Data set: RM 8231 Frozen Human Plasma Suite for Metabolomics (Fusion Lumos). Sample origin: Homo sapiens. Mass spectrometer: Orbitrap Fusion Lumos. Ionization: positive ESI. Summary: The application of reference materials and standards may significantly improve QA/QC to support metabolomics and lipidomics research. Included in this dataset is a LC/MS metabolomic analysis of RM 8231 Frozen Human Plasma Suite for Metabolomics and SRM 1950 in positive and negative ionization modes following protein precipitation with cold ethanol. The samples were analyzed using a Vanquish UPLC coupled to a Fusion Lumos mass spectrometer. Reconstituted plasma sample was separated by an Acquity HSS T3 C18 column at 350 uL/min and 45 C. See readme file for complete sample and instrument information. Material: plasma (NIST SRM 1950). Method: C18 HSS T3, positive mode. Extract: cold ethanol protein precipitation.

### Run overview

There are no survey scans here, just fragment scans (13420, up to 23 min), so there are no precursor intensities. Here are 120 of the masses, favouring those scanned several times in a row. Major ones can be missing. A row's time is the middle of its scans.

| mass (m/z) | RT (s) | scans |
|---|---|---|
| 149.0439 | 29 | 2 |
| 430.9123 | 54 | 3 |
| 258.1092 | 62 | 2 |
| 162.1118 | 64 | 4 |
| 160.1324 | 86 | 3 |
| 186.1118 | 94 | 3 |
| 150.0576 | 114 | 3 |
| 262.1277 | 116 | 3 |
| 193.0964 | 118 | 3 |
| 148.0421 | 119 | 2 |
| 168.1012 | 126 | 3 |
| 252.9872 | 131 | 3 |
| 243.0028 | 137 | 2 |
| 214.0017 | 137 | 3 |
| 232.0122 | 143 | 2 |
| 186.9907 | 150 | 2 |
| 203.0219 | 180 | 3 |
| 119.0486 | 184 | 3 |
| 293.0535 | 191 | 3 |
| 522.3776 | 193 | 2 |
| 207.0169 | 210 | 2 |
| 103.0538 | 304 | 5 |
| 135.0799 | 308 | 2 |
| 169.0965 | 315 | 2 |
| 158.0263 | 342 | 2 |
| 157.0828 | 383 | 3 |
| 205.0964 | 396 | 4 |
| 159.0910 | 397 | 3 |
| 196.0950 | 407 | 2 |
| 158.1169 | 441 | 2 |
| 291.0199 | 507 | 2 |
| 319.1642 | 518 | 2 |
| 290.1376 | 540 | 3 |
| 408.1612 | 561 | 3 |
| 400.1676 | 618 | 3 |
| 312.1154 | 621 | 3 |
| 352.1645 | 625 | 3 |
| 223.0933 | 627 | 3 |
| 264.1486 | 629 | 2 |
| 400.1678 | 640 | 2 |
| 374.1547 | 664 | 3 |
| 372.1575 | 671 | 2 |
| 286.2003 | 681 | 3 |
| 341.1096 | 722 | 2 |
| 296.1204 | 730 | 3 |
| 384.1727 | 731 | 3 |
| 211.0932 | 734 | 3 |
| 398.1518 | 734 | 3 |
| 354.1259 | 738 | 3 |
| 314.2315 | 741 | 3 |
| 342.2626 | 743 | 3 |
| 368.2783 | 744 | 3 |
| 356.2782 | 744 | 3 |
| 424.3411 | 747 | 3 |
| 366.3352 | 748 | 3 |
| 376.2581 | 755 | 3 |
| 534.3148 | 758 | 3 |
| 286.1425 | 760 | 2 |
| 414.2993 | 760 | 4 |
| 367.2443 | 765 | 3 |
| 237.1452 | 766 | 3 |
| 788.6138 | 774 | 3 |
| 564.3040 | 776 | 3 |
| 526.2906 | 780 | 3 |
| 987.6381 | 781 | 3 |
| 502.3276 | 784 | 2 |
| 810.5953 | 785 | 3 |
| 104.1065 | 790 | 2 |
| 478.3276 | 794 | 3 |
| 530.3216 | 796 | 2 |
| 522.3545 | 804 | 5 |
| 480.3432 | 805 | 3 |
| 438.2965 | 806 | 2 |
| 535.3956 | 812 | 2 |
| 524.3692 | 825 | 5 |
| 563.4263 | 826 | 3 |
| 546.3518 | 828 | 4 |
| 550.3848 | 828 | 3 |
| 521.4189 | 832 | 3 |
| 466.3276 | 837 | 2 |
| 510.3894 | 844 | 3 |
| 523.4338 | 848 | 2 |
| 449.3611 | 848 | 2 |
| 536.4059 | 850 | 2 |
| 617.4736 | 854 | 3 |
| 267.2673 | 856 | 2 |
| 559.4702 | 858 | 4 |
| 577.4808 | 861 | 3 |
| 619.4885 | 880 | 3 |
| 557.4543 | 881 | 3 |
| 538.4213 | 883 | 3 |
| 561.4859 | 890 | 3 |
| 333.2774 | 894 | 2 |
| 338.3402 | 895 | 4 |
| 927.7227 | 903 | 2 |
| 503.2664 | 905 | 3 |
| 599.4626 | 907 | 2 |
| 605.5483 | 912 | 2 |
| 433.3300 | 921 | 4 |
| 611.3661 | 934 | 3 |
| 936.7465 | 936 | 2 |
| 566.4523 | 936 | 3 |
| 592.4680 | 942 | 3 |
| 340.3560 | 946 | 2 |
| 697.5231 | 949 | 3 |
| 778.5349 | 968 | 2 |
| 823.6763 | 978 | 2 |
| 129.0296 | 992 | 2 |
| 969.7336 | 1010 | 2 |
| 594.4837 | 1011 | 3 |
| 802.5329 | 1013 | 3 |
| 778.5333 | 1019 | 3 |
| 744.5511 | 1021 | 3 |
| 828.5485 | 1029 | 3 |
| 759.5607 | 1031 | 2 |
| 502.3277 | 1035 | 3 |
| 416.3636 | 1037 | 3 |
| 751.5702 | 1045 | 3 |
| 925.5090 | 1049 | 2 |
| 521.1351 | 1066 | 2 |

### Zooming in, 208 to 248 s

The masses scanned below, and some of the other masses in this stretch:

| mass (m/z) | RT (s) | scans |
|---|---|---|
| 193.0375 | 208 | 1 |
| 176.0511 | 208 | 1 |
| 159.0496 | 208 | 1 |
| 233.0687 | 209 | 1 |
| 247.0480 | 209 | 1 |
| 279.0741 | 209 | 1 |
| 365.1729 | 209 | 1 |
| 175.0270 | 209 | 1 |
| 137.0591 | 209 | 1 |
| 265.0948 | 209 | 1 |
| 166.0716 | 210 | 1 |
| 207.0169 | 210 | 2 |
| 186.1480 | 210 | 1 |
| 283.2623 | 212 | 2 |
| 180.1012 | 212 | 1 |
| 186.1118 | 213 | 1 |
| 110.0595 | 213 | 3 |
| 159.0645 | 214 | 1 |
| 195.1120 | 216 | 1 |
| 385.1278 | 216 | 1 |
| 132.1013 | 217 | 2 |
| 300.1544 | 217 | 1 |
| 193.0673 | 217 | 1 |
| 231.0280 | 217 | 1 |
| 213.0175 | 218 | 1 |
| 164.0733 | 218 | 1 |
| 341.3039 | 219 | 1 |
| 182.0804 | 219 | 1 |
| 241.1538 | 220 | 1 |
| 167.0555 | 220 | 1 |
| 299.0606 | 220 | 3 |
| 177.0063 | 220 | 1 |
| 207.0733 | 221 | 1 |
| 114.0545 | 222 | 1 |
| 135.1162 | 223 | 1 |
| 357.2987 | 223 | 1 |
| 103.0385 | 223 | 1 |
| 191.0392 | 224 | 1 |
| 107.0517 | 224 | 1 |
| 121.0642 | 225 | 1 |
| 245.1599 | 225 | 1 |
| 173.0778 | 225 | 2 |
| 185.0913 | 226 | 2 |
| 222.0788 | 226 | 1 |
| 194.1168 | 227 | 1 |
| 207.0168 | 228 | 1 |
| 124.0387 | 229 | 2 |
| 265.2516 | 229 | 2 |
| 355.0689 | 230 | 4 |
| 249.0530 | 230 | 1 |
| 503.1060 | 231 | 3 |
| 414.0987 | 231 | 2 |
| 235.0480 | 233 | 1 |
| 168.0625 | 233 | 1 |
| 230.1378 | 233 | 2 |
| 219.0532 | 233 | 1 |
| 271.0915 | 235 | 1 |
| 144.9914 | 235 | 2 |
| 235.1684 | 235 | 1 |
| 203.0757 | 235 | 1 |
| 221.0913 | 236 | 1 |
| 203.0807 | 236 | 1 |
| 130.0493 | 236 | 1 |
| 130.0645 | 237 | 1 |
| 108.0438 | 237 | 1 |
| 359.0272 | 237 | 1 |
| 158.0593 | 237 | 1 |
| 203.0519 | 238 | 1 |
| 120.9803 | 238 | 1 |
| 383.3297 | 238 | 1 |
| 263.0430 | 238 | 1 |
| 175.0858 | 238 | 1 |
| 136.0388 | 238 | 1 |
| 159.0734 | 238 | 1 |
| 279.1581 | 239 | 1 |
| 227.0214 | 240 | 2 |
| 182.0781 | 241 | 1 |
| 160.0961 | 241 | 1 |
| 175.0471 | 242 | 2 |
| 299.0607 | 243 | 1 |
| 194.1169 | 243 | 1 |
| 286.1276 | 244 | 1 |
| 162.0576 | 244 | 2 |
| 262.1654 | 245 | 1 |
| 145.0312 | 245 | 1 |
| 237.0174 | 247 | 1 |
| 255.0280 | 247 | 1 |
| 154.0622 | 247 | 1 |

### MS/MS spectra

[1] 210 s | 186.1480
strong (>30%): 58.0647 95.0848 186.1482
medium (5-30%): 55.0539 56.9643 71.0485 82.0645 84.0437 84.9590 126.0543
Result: Likely formula C10H19NO2 ([M+H]+, ion C10H20NO2+). Confidence 0.92.
Peaks:
55.0539 = C4H7+ (loss of C6H13NO2)
58.0647 = C3H8N+ (loss of C7H12O2)
71.0485 = C4H7O+ (loss of C6H13NO)
82.0645 = C5H8N+ (loss of C5H12O2)
84.0437 = C4H6NO+ (loss of C6H14O)
95.0848 = C7H11+ (loss of C3H9NO2)
186.1482 = C10H20NO2+ (precursor)

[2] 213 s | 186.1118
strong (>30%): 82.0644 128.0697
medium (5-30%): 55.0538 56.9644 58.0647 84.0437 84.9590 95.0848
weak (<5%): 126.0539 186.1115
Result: Ion formula C9H16NO3+; adduct and structure open. Confidence 1.00.
Peaks:
55.0538 = C4H7+ (loss of C5H9NO3)
58.0647 = C3H8N+ (loss of C6H8O3)
82.0644 = C5H8N+ (loss of C4H8O3)
84.0437 = C4H6NO+ (loss of C5H10O2)
95.0848 = C7H11+ (loss of C2H5NO3)
126.0539 = C6H8NO2+ (loss of C3H8O)
128.0697 = C6H10NO2+ (loss of C3H6O)
186.1115 = C9H16NO3+ (precursor)

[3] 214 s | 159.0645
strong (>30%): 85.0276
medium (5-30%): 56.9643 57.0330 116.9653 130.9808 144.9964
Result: Likely formula C7H10O4 ([M+H]+, ion C7H11O4+). Confidence 0.92.
Peaks:
57.0330 = C3H5O+ (loss of C4H6O3)
85.0276 = C4H5O2+ (loss of C3H6O2)

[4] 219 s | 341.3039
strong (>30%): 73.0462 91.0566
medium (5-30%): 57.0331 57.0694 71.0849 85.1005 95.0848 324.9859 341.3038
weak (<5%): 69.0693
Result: Ion formula C21H41O3+; adduct and structure open. This scan alone may not settle the call. Some main peaks are unassigned, so the spectrum may be mixed.

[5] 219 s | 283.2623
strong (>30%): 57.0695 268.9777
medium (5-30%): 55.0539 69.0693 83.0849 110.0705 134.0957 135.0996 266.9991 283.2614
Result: Ion formula C18H35O2+; adduct and structure open.

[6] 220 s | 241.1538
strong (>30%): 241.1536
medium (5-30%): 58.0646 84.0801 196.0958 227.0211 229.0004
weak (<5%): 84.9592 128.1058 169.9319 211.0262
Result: [M+NH4]+ of C12H17NO3; best candidate, uncertain: Ethamivan, CCN(CC)C(=O)c1ccc(O)c(OC)c1. Confidence 0.58.
Ranked candidates for C12H17NO3 [M+NH4]+:
0.58 Ethamivan, CCN(CC)C(=O)c1ccc(O)c(OC)c1
0.42 something else
Peaks:
58.0646 = C3H8N+ (loss of C9H13NO3)
84.0801 = C5H10N+ (loss of C7H11NO3)
128.1058 = C7H14NO+ (loss of C5H7NO2)
196.0958 = C10H14NO3+ (loss of C2H7N)
241.1536 = C12H21N2O3+ (precursor)

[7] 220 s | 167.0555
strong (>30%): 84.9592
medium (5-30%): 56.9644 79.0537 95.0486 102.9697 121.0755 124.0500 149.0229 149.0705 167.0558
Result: Neutral losses: HNCO to 124.0500. Low-mass fragments fit 124.0500 C5H6N3O+, 95.0486 C6H7O+.

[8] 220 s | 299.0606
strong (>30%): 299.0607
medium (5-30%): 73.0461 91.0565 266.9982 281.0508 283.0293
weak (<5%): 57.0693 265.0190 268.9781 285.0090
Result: Low-mass fragments fit 57.0693 C4H9+.

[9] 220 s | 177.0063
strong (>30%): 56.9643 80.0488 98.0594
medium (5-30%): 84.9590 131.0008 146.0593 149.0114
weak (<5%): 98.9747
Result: Likely calcium adduct ion: CaC4H9O5+. Confidence 0.81.

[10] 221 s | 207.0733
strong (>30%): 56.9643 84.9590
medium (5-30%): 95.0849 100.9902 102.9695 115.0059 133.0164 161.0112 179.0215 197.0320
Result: Ion formula C8H12N2NaO3+; adduct and structure open. This ion alone may not settle the call. Some main peaks are unassigned, so the spectrum may be mixed.

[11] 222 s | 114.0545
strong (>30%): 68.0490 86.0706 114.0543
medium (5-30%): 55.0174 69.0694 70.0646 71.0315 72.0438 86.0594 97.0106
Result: Likely formula C5H7NO2 ([M+H]+, ion C5H8NO2+). Confidence 0.87.
Peaks:
55.0174 = C3H3O+ (loss of C2H5NO)
68.0490 = C4H6N+ (loss of CH2O2)
70.0646 = C4H8N+ (loss of CO2)
72.0438 = C3H6NO+ (loss of C2H2O)
86.0594 = C4H8NO+ (loss of CO)
114.0543 = C5H8NO2+ (precursor)

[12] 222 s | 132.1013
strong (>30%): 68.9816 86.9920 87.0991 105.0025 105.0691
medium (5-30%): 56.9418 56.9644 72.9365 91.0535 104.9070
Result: Ion formula C6H14NO2+; adduct and structure open. This scan alone may not settle the call. Some main peaks are unassigned, so the spectrum may be mixed.

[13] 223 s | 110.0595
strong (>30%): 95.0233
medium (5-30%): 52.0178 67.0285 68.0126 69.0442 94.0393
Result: Ion formula C6H8NO+; adduct and structure open. This scan alone may not settle the call. Some main peaks are unassigned, so the spectrum may be mixed.

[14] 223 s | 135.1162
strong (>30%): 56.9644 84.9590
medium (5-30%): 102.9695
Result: Tentative composition C10H15+. This ion alone may not settle the call. Some main peaks are unassigned, so the spectrum may be mixed.

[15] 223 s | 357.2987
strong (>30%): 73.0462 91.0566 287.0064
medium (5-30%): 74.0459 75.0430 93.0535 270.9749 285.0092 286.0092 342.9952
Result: Tentative composition C21H41O4+. Some main peaks are unassigned, so the spectrum may be mixed.

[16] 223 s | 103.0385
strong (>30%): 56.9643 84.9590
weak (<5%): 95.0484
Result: Tentative composition C4H7O3+. This spectrum alone may not be enough to confirm it. Some main peaks are unassigned, so the spectrum may be mixed.

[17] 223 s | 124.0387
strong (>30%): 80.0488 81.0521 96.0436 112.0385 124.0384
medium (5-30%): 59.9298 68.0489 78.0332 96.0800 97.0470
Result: Likely formula C6H5NO2 ([M+H]+, ion C6H6NO2+). Confidence 0.81.
Peaks:
68.0489 = C4H6N+ (loss of C2O2)
78.0332 = C5H4N+ (loss of CH2O2)
80.0488 = C5H6N+ (loss of CO2)
96.0436 = C5H6NO+ (loss of CO)
124.0384 = C6H6NO2+ (precursor)

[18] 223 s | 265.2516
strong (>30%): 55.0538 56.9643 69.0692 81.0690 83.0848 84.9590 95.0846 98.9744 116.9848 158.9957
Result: Ion formula C18H33O+; adduct and structure open. Some main peaks are unassigned, so the spectrum may be mixed.

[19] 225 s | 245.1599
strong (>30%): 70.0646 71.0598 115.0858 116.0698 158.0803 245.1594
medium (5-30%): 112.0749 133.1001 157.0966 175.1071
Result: Likely formula C10H20N4O3 ([M+H]+, ion C10H21N4O3+). Confidence 0.99.
Ranked candidates for C10H20N4O3 [M+H]+:
0.21 CN=C(NC)NCCCC(NC(C)=O)C(=O)O (in silico)
0.79 something else
Peaks:
70.0646 = C4H8N+ (loss of C6H13N3O3)
71.0598 = C3H7N2+ (loss of C7H14N2O3)
112.0749 = C6H10NO+ (loss of C4H11N3O2)
115.0858 = C5H11N2O+ (loss of C5H10N2O2)
116.0698 = C5H10NO2+ (loss of C5H11N3O)
157.0966 = C7H13N2O2+ (loss of C3H8N2O)
158.0803 = C7H12NO3+ (loss of C3H9N3)
175.1071 = C7H15N2O3+ (loss of C3H6N2)
245.1594 = C10H21N4O3+ (precursor)

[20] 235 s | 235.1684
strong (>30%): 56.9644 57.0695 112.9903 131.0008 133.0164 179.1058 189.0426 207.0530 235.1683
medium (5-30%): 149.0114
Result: Tentative composition C15H23O2+. Possibly formed in the source. Some main peaks are unassigned, so the spectrum may be mixed.

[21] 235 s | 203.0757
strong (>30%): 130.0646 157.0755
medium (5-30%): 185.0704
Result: Low-mass fragments fit 130.0646 C9H8N+.

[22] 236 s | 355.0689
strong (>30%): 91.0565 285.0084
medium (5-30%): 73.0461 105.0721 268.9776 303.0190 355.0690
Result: Reads as siloxane background ion. Confidence 0.95.

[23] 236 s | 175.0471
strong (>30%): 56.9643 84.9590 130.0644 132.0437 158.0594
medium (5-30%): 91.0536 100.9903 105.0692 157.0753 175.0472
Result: Ion formula C7H8N2NaO2+; adduct and structure open. This ion alone may not settle the call. Some main peaks are unassigned, so the spectrum may be mixed.

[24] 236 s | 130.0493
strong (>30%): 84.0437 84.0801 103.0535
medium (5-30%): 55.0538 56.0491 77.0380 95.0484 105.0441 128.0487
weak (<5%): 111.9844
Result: Ion formula C5H8NO3+; adduct and structure open.

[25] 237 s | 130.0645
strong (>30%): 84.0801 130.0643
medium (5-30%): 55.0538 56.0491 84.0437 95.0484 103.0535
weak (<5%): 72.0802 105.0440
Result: Tentative composition C9H8N+.

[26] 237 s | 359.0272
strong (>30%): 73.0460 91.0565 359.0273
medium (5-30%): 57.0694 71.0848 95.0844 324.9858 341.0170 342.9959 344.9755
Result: Low-mass fragments fit 95.0844 C7H11+, 71.0848 C5H11+, 57.0694 C4H9+.

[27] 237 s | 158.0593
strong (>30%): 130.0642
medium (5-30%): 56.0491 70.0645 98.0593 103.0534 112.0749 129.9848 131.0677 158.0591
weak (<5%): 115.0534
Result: Tentative composition C10H8NO+. Possibly formed in the source. Confidence 0.82.
Peaks:
103.0534 = C8H7+ (loss of C2HNO)
115.0534 = C9H7+ (loss of HNCO)
130.0642 = C9H8N+ (loss of CO)
158.0591 = C10H8NO+ (precursor)

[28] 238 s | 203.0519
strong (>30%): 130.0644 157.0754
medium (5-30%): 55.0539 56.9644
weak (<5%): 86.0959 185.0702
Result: Tentative composition C6H12NaO6+. This spectrum alone may not be enough to confirm it. Some main peaks are unassigned, so the spectrum may be mixed.

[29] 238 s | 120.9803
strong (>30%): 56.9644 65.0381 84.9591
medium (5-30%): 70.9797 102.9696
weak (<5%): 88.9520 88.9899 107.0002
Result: Likely calcium adduct ion: CaCH5O4+. Confidence 0.56.

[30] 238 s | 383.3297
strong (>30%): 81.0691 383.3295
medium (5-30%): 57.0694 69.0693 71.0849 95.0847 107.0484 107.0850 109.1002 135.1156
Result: [M+H]+ of C27H42O; a weak lead is 3,5-cholestadien-7-one, CC(C)CCCC(C)C1CCC2C3C(=O)C=C4C=CCCC4(C)C3CCC12C or something close to it. Confidence 0.51.
Ranked candidates for C27H42O [M+H]+:
0.41 3,5-cholestadien-7-one, CC(C)CCCC(C)C1CCC2C3C(=O)C=C4C=CCCC4(C)C3CCC12C
0.20 CC(C)CCCC(C)C1CCC2C3=CC=C4CC(=O)CCC4(C)C3CCC21C
0.06 CC(C)CCCC(C)C1CCC2C3=CC(=O)C4CC=CCC4(C)C3CCC21C
0.33 something else
Peaks:
57.0694 = C4H9+
69.0693 = C5H9+
71.0849 = C5H11+
81.0691 = C6H9+
95.0847 = C7H11+
107.0484 = C7H7O+
107.0850 = C8H11+
109.1002 = C8H13+
135.1156 = C10H15+
383.3295 = C27H43O+ (precursor)

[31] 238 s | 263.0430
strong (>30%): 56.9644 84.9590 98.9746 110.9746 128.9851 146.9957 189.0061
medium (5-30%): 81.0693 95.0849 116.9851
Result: Likely calcium adduct ion: CaC8H15O7+. Confidence 0.58.

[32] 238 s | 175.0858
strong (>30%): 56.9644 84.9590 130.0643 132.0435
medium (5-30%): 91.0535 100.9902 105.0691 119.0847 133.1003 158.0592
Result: Tentative composition C10H11N2O+. This ion alone may not settle the call. Some main peaks are unassigned, so the spectrum may be mixed.

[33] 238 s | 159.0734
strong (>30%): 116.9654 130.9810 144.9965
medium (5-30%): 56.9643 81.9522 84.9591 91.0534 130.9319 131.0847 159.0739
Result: No annotation.

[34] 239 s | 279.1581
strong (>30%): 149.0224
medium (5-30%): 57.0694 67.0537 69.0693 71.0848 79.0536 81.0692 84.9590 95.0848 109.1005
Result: Likely formula C16H22O4 ([M+H]+, ion C16H23O4+). Confidence 0.98.
Peaks:
57.0694 = C4H9+
67.0537 = C5H7+
69.0693 = C5H9+
71.0848 = C5H11+
79.0536 = C6H7+
81.0692 = C6H9+ (loss of C10H14O4)
95.0848 = C7H11+ (loss of C9H12O4)
109.1005 = C8H13+ (loss of C8H10O4)
149.0224 = C8H5O3+ (loss of C8H18O)

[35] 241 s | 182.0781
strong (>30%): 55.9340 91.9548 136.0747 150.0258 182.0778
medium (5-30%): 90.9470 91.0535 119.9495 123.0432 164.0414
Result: Ion formula C7H13NNaO3+; adduct and structure open. This ion alone may not settle the call. Some main peaks are unassigned, so the spectrum may be mixed.

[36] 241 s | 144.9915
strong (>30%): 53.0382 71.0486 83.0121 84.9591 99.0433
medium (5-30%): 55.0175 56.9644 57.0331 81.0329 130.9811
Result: Low-mass fragments fit 83.0121 C4H3O2+.

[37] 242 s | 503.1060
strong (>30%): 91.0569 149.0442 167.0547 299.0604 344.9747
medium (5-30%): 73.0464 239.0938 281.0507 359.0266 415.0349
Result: Reads as siloxane background ion. Confidence 0.95.

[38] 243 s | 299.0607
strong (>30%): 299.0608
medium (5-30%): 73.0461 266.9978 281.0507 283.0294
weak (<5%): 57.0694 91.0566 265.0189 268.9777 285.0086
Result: Low-mass fragments fit 57.0694 C4H9+.

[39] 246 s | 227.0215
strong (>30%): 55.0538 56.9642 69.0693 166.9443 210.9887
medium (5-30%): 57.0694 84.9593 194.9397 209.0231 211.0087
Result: Low-mass fragments fit 69.0693 C5H9+, 57.0694 C4H9+, 55.0538 C4H7+.

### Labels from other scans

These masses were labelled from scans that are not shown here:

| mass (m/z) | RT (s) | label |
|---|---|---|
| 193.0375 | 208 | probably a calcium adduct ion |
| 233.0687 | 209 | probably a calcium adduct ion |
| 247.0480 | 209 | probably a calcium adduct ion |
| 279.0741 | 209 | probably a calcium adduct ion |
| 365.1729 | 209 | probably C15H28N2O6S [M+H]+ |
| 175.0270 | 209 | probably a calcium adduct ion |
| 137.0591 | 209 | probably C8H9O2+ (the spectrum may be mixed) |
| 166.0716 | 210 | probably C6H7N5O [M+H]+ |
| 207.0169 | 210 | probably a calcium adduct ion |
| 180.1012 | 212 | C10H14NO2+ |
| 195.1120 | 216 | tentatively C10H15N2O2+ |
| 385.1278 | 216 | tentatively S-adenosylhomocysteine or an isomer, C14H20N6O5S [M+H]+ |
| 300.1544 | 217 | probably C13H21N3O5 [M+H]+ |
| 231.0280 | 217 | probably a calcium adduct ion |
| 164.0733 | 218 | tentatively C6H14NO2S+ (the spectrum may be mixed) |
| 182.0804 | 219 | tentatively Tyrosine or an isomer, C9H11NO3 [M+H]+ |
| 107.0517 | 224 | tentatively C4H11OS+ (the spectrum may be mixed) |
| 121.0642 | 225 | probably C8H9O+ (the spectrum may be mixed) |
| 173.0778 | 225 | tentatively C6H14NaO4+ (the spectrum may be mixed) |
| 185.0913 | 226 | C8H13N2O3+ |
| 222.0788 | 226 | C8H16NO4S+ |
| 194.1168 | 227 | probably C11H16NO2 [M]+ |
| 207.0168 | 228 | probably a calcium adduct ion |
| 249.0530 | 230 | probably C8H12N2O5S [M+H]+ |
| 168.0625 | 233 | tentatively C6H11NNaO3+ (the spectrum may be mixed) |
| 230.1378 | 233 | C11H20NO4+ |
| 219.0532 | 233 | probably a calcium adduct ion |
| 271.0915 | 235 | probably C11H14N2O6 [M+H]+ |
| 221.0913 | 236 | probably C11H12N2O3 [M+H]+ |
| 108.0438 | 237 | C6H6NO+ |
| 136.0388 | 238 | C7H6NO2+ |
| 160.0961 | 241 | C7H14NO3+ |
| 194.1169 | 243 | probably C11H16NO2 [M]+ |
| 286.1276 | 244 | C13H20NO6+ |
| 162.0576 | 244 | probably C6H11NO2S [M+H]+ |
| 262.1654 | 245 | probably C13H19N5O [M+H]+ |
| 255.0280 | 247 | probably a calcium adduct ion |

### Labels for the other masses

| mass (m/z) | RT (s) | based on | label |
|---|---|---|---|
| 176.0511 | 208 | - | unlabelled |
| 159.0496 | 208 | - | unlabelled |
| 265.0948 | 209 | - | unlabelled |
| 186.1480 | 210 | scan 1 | probably C10H19NO2 [M+H]+ |
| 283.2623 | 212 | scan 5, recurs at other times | probably C18H35O2+ (perhaps background, or a peak's tail) |
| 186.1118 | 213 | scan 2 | C9H16NO3+ |
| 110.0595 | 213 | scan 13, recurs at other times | probably C6H8NO+ (the spectrum may be mixed) (perhaps background, or a peak's tail) |
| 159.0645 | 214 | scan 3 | probably C7H10O4 [M+H]+ |
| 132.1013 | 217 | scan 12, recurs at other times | probably C6H14NO2+ (the spectrum may be mixed) (perhaps background, or a peak's tail) |
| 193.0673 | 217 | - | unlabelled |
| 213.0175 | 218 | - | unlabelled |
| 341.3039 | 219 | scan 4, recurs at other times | probably C21H41O3+ (the spectrum may be mixed) (perhaps background, or a peak's tail) |
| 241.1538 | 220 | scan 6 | tentatively Ethamivan, C12H17NO3 [M+NH4]+ |
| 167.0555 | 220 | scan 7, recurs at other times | unlabelled (perhaps background, or a peak's tail) |
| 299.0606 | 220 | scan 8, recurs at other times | unlabelled (perhaps background, or a peak's tail) |
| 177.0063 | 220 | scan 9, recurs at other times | probably a calcium adduct ion (perhaps background, or a peak's tail) |
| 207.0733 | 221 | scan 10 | probably C8H12N2NaO3+ (the spectrum may be mixed) |
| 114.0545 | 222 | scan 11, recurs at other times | probably C5H7NO2 [M+H]+ (perhaps background, or a peak's tail) |
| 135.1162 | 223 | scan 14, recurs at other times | tentatively C10H15+ (the spectrum may be mixed) (perhaps background, or a peak's tail) |
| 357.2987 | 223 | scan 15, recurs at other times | tentatively C21H41O4+ (the spectrum may be mixed) (perhaps background, or a peak's tail) |
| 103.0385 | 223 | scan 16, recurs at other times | tentatively C4H7O3+ (the spectrum may be mixed) (perhaps background, or a peak's tail) |
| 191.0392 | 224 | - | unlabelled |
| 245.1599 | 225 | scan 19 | probably C10H20N4O3 [M+H]+ |
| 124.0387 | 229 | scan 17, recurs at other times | probably C6H5NO2 [M+H]+ (perhaps background, or a peak's tail) |
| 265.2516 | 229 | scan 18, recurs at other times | probably C18H33O+ (the spectrum may be mixed) (perhaps background, or a peak's tail) |
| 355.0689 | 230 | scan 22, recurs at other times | probably a siloxane background ion (perhaps background, or a peak's tail) |
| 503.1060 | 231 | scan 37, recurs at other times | probably a siloxane background ion (perhaps background, or a peak's tail) |
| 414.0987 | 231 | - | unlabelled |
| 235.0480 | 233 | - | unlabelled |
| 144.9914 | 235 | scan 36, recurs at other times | unlabelled (perhaps background, or a peak's tail) |
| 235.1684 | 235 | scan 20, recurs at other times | tentatively C15H23O2+ (the spectrum may be mixed) (perhaps background, or a peak's tail) |
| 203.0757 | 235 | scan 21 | unlabelled |
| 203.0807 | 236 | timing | probably [M+H-H2O]+ of the molecule that gives 221.0913 (C11H12N2O3) |
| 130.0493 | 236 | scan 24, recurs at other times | probably C5H8NO3+ (perhaps background, or a peak's tail) |
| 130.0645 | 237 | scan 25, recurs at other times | tentatively C9H8N+ (perhaps background, or a peak's tail) |
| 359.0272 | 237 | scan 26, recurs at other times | unlabelled (perhaps background, or a peak's tail) |
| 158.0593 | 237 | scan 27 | tentatively C10H8NO+ |
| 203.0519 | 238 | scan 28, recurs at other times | tentatively C6H12NaO6+ (the spectrum may be mixed) (perhaps background, or a peak's tail) |
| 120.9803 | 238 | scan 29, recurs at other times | probably a calcium adduct ion (perhaps background, or a peak's tail) |
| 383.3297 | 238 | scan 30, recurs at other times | tentatively 3,5-cholestadien-7-one or an isomer, C27H42O [M+H]+ (perhaps background, or a peak's tail) |
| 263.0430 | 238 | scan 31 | probably a calcium adduct ion |
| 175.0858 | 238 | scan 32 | tentatively C10H11N2O+ (the spectrum may be mixed) |
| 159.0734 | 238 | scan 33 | unlabelled |
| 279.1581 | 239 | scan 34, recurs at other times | probably C16H22O4 [M+H]+ (perhaps background, or a peak's tail) |
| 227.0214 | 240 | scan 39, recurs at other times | unlabelled (perhaps background, or a peak's tail) |
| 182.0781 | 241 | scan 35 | probably C7H13NNaO3+ (the spectrum may be mixed) |
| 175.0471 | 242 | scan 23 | probably C7H8N2NaO2+ (the spectrum may be mixed) |
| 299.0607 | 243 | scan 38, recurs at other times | unlabelled (perhaps background, or a peak's tail) |
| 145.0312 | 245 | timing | probably [M+H-NH3]+ of the molecule that gives 162.0576 (C6H11NO2S) |
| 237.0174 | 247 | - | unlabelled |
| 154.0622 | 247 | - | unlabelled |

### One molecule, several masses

- At 236 s, 2 masses probably come from one molecule, C11H12N2O3: 221.0913 [M+H]+ and 203.0807 [M+H-H2O]+.
- At 244 s, 2 masses probably come from one molecule, C6H11NO2S: 162.0576 [M+H]+ and 145.0312 [M+H-NH3]+.